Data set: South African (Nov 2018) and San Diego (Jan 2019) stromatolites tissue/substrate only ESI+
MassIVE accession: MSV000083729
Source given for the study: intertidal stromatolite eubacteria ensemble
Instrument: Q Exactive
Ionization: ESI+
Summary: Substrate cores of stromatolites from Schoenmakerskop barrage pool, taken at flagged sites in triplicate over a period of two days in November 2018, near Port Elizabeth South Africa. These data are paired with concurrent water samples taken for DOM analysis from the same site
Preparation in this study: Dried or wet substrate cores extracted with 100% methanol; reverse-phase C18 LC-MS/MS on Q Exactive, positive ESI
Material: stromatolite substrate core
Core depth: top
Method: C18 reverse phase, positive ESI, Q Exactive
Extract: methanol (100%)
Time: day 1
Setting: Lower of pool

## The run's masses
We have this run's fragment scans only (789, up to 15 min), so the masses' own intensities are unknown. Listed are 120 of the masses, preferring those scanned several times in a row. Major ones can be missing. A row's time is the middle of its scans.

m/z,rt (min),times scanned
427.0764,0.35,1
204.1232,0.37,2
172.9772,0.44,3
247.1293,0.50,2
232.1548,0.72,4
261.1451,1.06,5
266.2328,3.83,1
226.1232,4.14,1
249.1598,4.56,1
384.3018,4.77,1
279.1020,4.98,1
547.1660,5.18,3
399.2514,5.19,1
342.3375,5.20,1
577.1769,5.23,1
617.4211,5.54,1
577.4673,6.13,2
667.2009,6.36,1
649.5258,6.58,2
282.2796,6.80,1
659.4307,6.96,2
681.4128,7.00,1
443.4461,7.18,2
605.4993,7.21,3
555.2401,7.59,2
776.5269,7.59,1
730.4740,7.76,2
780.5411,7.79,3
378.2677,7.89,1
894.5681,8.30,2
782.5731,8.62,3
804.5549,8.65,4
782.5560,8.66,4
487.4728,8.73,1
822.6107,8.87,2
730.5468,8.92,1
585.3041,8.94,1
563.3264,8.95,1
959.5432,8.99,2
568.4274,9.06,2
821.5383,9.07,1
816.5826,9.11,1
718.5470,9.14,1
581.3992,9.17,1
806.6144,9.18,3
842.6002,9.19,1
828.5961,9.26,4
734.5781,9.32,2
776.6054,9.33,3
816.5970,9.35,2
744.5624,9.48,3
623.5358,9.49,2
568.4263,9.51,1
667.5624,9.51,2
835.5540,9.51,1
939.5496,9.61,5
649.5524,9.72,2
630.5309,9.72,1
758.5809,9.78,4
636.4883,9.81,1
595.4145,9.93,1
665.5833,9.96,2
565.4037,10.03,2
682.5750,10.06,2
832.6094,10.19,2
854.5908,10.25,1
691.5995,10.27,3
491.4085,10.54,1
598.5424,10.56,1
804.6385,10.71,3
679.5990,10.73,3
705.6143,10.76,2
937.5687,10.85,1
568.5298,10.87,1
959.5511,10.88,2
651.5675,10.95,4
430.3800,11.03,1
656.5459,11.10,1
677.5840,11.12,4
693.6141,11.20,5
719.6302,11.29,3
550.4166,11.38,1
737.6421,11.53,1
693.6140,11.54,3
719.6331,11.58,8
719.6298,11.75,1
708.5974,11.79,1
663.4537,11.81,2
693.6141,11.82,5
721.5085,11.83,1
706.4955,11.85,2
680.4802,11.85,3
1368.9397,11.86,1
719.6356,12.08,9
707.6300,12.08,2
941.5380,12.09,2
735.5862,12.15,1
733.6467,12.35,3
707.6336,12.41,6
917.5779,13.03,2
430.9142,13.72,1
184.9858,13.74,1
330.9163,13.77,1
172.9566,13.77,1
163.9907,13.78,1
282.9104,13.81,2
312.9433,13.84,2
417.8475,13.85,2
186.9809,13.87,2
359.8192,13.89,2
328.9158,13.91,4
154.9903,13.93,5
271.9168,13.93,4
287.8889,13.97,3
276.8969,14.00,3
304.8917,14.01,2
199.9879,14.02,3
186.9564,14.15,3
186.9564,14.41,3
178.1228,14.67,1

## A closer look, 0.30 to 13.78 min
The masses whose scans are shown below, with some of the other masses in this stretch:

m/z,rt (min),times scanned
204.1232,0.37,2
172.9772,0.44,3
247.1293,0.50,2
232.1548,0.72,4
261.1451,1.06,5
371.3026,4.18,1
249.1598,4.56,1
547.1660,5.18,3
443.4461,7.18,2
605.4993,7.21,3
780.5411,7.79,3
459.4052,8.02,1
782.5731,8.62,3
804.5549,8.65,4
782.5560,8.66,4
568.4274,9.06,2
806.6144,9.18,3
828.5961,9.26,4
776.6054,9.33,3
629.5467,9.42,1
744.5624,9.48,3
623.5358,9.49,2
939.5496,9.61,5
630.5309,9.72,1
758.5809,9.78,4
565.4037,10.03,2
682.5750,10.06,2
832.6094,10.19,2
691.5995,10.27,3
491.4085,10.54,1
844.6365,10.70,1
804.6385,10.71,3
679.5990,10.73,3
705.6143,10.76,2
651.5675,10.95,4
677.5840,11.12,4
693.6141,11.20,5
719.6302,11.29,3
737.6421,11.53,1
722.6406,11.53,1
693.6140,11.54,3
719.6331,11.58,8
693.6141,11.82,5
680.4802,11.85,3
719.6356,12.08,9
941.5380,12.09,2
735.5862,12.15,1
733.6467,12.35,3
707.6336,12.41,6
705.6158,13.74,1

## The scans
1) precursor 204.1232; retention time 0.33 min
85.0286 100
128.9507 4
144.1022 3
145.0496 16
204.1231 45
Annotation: Ion formula C9H18NO4+; adduct and structure open. Class: Carboxylic acids and derivatives.
Fragment ions:
204.1231 precursor
145.0496 C6H9O4+
85.0286 C4H5O2+

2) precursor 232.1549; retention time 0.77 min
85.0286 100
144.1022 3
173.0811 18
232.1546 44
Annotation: Ion formula C11H22NO4+; adduct and structure open.
Fragment ions:
232.1546 precursor
173.0811 C8H13O4+
85.0286 C4H5O2+

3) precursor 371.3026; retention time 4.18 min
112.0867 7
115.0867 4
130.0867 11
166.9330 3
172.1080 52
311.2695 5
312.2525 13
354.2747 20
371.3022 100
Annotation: [M+H]+ of C19H38N4O3; probably CCCCCCCCCCCC(=O)NC(CCCN=C(N)N)C(=O)OC or a near isomer. Class: Carboxylic acids and derivatives.
Fragment ions:
371.3022 precursor
354.2747 C19H36N3O3+
312.2525 C18H34NO3+
311.2695 C18H35N2O2+
172.1080 C7H14N3O2+
130.0867 C6H12NO2+
115.0867 C5H11N2O+
112.0867 C5H10N3+

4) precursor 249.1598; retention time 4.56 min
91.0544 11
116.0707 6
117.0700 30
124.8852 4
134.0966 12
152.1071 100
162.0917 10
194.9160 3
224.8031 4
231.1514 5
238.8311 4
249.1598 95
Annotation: Ion C14H21N2O2+, likely [M+H]+ of C14H20N2O2; structure open. Class: Carboxylic acids and derivatives.
Fragment ions:
249.1598 precursor
162.0917 C10H12NO+
152.1071 C9H14NO+
134.0966 C9H12N+
117.0700 C9H9+
116.0707 C5H10NO2+
91.0544 C7H7+
Possible structures for C14H20N2O2 [M+H]+ (probability):
O=C(NC(CO)Cc1ccccc1)C1CCCN1, p=0.48
not listed, p=0.52

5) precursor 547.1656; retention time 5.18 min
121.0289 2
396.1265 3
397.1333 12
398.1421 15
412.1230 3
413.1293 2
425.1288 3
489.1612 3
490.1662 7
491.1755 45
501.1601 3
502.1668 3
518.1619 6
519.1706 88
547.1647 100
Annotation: C23H31O15+ fits the precursor's mass; [M+H]+ of C23H30O15. Structure not assigned.
Fragment ions:
547.1647 precursor
519.1706 C22H31O14+
491.1755 C21H31O13+
397.1333 C15H25O12+

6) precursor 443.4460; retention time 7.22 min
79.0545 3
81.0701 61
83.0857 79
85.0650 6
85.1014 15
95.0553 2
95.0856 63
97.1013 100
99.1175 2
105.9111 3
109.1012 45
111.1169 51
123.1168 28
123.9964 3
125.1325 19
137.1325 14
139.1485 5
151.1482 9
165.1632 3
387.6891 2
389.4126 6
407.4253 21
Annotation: Ion C28H59O3+, likely [M+H]+ of C28H58O3; structure open. Class: Fatty Acyls.
Fragment ions:
407.4253 C28H55O+
389.4126 C28H53+
151.1482 C11H19+
139.1485 C10H19+
137.1325 C10H17+
125.1325 C9H17+
123.1168 C9H15+
111.1169 C8H15+
109.1012 C8H13+
97.1013 C7H13+
95.0856 C7H11+
85.1014 C6H13+
85.0650 C5H9O+
83.0857 C6H11+
81.0701 C6H9+
Possible structures for C28H58O3 [M+H]+ (probability):
octacosane-1,10,28-triol, OCCCCCCCCCCCCCCCCCCC(O)CCCCCCCCCO, p=0.17
octacosane-1,3,27-triol, CC(O)CCCCCCCCCCCCCCCCCCCCCCCC(O)CCO, p=0.06
not listed, p=0.77

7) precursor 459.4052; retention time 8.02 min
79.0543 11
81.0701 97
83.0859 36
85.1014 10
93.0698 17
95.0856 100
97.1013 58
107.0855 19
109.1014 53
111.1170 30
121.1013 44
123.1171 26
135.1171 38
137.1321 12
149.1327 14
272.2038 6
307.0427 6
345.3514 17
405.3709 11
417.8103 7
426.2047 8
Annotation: Ion C27H55O5+, likely [M+H]+ of C27H54O5; structure open.
Fragment ions:
405.3709 C27H49O2+
345.3514 C25H45+
149.1327 C11H17+
137.1321 C10H17+
135.1171 C10H15+
123.1171 C9H15+
121.1013 C9H13+
111.1170 C8H15+
109.1014 C8H13+
107.0855 C8H11+
97.1013 C7H13+
95.0856 C7H11+
93.0698 C7H9+
85.1014 C6H13+
83.0859 C6H11+
81.0701 C6H9+
79.0543 C6H7+

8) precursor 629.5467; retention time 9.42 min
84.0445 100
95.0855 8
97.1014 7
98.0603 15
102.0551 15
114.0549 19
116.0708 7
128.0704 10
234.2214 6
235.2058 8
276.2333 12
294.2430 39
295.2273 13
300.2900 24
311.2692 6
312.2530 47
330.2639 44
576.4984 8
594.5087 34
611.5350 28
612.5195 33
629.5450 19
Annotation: Ion C36H73N2O6+, likely [M+H]+ of C36H72N2O6; structure open.
Fragment ions:
629.5450 precursor
612.5195 C36H70NO6+
611.5350 C36H71N2O5+
594.5087 C36H68NO5+
576.4984 C36H66NO4+
330.2639 C18H36NO4+
312.2530 C18H34NO3+
311.2692 C18H35N2O2+
300.2900 C18H38NO2+
295.2273 C18H31O3+
294.2430 C18H32NO2+
276.2333 C18H30NO+
235.2058 C16H27O+
234.2214 C16H28N+
128.0704 C6H10NO2+
116.0708 C5H10NO2+
114.0549 C5H8NO2+
102.0551 C4H8NO2+
98.0603 C5H8NO+
97.1014 C7H13+
95.0855 C7H11+
84.0445 C4H6NO+

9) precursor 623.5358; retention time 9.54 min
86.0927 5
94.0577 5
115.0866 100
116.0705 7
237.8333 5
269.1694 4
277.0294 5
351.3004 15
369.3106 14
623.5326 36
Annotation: Ion C37H71N2O5+, likely [M+H]+ of C37H70N2O5; structure open. Class: Carboxylic acids and derivatives.
Fragment ions:
623.5326 precursor
369.3106 C21H41N2O3+
351.3004 C21H39N2O2+
116.0705 C5H10NO2+
115.0866 C5H11N2O+

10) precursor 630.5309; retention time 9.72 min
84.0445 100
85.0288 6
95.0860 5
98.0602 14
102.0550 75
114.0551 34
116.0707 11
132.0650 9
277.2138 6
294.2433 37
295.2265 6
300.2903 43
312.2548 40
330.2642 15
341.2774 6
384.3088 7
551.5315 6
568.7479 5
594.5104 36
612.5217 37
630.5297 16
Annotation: Ion C36H72NO7+, likely [M+H]+ of C36H71NO7; structure open.
Fragment ions:
630.5297 precursor
612.5217 C36H70NO6+
594.5104 C36H68NO5+
330.2642 C18H36NO4+
312.2548 C18H34NO3+
300.2903 C18H38NO2+
295.2265 C18H31O3+
294.2433 C18H32NO2+
132.0650 C5H10NO3+
116.0707 C5H10NO2+
114.0551 C5H8NO2+
102.0550 C4H8NO2+
98.0602 C5H8NO+
95.0860 C7H11+
85.0288 C4H5O2+
84.0445 C4H6NO+

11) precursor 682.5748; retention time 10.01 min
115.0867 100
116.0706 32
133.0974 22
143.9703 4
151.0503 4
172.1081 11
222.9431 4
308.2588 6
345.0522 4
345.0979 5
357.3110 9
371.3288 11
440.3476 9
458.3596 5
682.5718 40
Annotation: Ion C39H76N3O6+, likely [M+H]+ of C39H75N3O6; structure open. Class: Carboxylic acids and derivatives.
Fragment ions:
682.5718 precursor
458.3596 C24H48N3O5+
440.3476 C24H46N3O4+
371.3288 C21H43N2O3+
357.3110 C20H41N2O3+
308.2588 C19H34NO2+
172.1081 C7H14N3O2+
133.0974 C5H13N2O2+
116.0706 C5H10NO2+
115.0867 C5H11N2O+
Possible structures for C39H75N3O6 [M+H]+ (probability):
CC(C)CCCCCCCCCCCC(=O)OC(CCCCCCCCCCCC(C)C)CC(=O)NCC(=O)NC(CCCN)C(=O)O (in silico), p=0.21
not listed, p=0.79

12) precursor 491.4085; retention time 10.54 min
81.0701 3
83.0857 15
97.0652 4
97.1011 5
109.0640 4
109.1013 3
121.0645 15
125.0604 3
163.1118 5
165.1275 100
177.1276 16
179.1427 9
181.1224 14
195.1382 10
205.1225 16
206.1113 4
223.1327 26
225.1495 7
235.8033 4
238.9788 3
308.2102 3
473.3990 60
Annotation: Ion formula probably C31H55O4+.
Fragment ions:
473.3990 C31H53O3+
225.1495 C13H21O3+
223.1327 C13H19O3+
205.1225 C13H17O2+
195.1382 C12H19O2+
181.1224 C11H17O2+
179.1427 C12H19O+
177.1276 C12H17O+
165.1275 C11H17O+
163.1118 C11H15O+
121.0645 C8H9O+
97.1011 C7H13+
83.0857 C6H11+

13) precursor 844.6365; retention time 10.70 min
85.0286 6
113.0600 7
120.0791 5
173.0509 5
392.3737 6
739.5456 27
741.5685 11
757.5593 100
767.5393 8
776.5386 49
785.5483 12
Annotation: Small ions: 113.0600 C6H9O2+, 85.0286 C4H5O2+.

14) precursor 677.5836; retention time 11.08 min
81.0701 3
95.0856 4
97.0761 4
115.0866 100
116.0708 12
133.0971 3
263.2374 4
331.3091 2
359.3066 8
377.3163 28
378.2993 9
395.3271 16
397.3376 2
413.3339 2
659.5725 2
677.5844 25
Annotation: Ion C41H77N2O5+, likely [M+H]+ of C41H76N2O5; structure open. Class: Carboxylic acids and derivatives.
Fragment ions:
677.5844 precursor
395.3271 C23H43N2O3+
378.2993 C23H40NO3+
377.3163 C23H41N2O2+
359.3066 C23H39N2O+
263.2374 C18H31O+
116.0708 C5H10NO2+
115.0866 C5H11N2O+
95.0856 C7H11+
Possible structures for C41H76N2O5 [M+H]+ (probability):
CCCCCCCCC=CCCCCCCCC(=O)OC(C=CCCCCCCCC)CCCCCCC(=O)NC(CCCN)C(=O)O, p=0.06
CCCCCCCCC=CCCCCCCCC(=O)OC(CCCCCC=CCCCCCCCC)CC(=O)NC(CCCN)C(=O)O (in silico), p=0.05
not listed, p=0.89

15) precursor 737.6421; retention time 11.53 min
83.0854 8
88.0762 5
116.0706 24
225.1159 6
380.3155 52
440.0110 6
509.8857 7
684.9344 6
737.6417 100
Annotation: Small ions: 116.0706 C5H10NO2+, 88.0762 C4H10NO+, 83.0854 C6H11+.

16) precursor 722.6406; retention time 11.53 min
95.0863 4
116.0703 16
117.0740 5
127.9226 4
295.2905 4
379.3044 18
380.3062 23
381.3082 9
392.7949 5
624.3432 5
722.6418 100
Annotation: Small ions: 116.0703 C5H10NO2+, 95.0863 C7H11+.

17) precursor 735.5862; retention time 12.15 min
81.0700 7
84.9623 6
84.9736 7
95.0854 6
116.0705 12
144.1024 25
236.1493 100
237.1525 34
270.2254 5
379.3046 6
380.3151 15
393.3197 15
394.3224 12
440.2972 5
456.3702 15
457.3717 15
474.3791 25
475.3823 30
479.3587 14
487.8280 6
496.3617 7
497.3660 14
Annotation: Small ions: 144.1024 C7H14NO2+, 116.0705 C5H10NO2+, 95.0854 C7H11+, 81.0700 C6H9+.

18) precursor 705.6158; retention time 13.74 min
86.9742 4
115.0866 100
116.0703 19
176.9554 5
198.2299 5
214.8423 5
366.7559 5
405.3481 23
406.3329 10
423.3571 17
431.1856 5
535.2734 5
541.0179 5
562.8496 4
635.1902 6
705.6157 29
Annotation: Ion C43H81N2O5+, likely [M+H]+ of C43H80N2O5; structure open. Class: Carboxylic acids and derivatives.
Fragment ions:
705.6157 precursor
423.3571 C25H47N2O3+
406.3329 C25H44NO3+
405.3481 C25H45N2O2+
116.0703 C5H10NO2+
115.0866 C5H11N2O+
Possible structures for C43H80N2O5 [M+H]+ (probability):
CCCCCCCCC=CCCCCCCCC(=O)OC(CCCCCCCC=CCCCCCCCC)CC(=O)NC(CCCN)C(=O)O (in silico), p=0.19
CCCCCCCCC=CCCCCCCCC(=O)OC(C=CCCCCCCCC)CCCCCCCCC(=O)NC(CCCN)C(=O)O, p=0.06
not listed, p=0.75

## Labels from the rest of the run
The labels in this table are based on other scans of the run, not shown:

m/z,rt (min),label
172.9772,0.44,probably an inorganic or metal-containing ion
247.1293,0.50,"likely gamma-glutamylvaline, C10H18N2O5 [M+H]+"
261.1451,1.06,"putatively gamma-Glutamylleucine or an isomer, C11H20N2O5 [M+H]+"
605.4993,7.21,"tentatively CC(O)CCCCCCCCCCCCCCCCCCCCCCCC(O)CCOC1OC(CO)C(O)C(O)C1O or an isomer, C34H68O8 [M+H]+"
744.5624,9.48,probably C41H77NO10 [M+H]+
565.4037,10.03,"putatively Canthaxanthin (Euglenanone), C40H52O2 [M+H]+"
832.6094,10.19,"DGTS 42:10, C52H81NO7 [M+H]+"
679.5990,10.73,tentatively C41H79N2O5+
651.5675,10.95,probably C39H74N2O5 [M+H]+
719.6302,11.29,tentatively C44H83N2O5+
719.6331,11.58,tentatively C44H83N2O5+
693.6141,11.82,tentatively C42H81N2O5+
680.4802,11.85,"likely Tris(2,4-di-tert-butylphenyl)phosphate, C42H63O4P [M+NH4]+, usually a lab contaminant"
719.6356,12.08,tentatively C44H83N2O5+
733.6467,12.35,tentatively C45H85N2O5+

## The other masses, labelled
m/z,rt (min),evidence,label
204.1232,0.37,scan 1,C9H18NO4+
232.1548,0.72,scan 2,C11H22NO4+
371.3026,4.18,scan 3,"likely CCCCCCCCCCCC(=O)NC(CCCN=C(N)N)C(=O)OC or an isomer, C19H38N4O3 [M+H]+"
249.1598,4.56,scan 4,probably C14H20N2O2 [M+H]+
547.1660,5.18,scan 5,probably C23H30O15 [M+H]+
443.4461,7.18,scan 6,probably C28H58O3 [M+H]+
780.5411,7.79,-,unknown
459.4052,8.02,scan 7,probably C27H54O5 [M+H]+
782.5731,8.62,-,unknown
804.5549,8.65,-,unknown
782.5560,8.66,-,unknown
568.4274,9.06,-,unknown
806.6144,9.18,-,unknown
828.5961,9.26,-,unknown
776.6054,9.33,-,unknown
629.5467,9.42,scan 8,probably C36H72N2O6 [M+H]+
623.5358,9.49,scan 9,probably C37H70N2O5 [M+H]+
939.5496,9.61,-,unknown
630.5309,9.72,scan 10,probably C36H71NO7 [M+H]+
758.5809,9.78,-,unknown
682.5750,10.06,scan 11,probably C39H75N3O6 [M+H]+
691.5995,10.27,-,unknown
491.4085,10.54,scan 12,tentatively C31H55O4+
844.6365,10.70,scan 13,unknown
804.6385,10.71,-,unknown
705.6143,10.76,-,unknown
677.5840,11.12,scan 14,probably C41H76N2O5 [M+H]+
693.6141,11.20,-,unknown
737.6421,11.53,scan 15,unknown
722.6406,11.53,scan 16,unknown
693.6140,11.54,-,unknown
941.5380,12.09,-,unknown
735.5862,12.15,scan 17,unknown
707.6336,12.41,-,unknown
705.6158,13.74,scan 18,probably C43H80N2O5 [M+H]+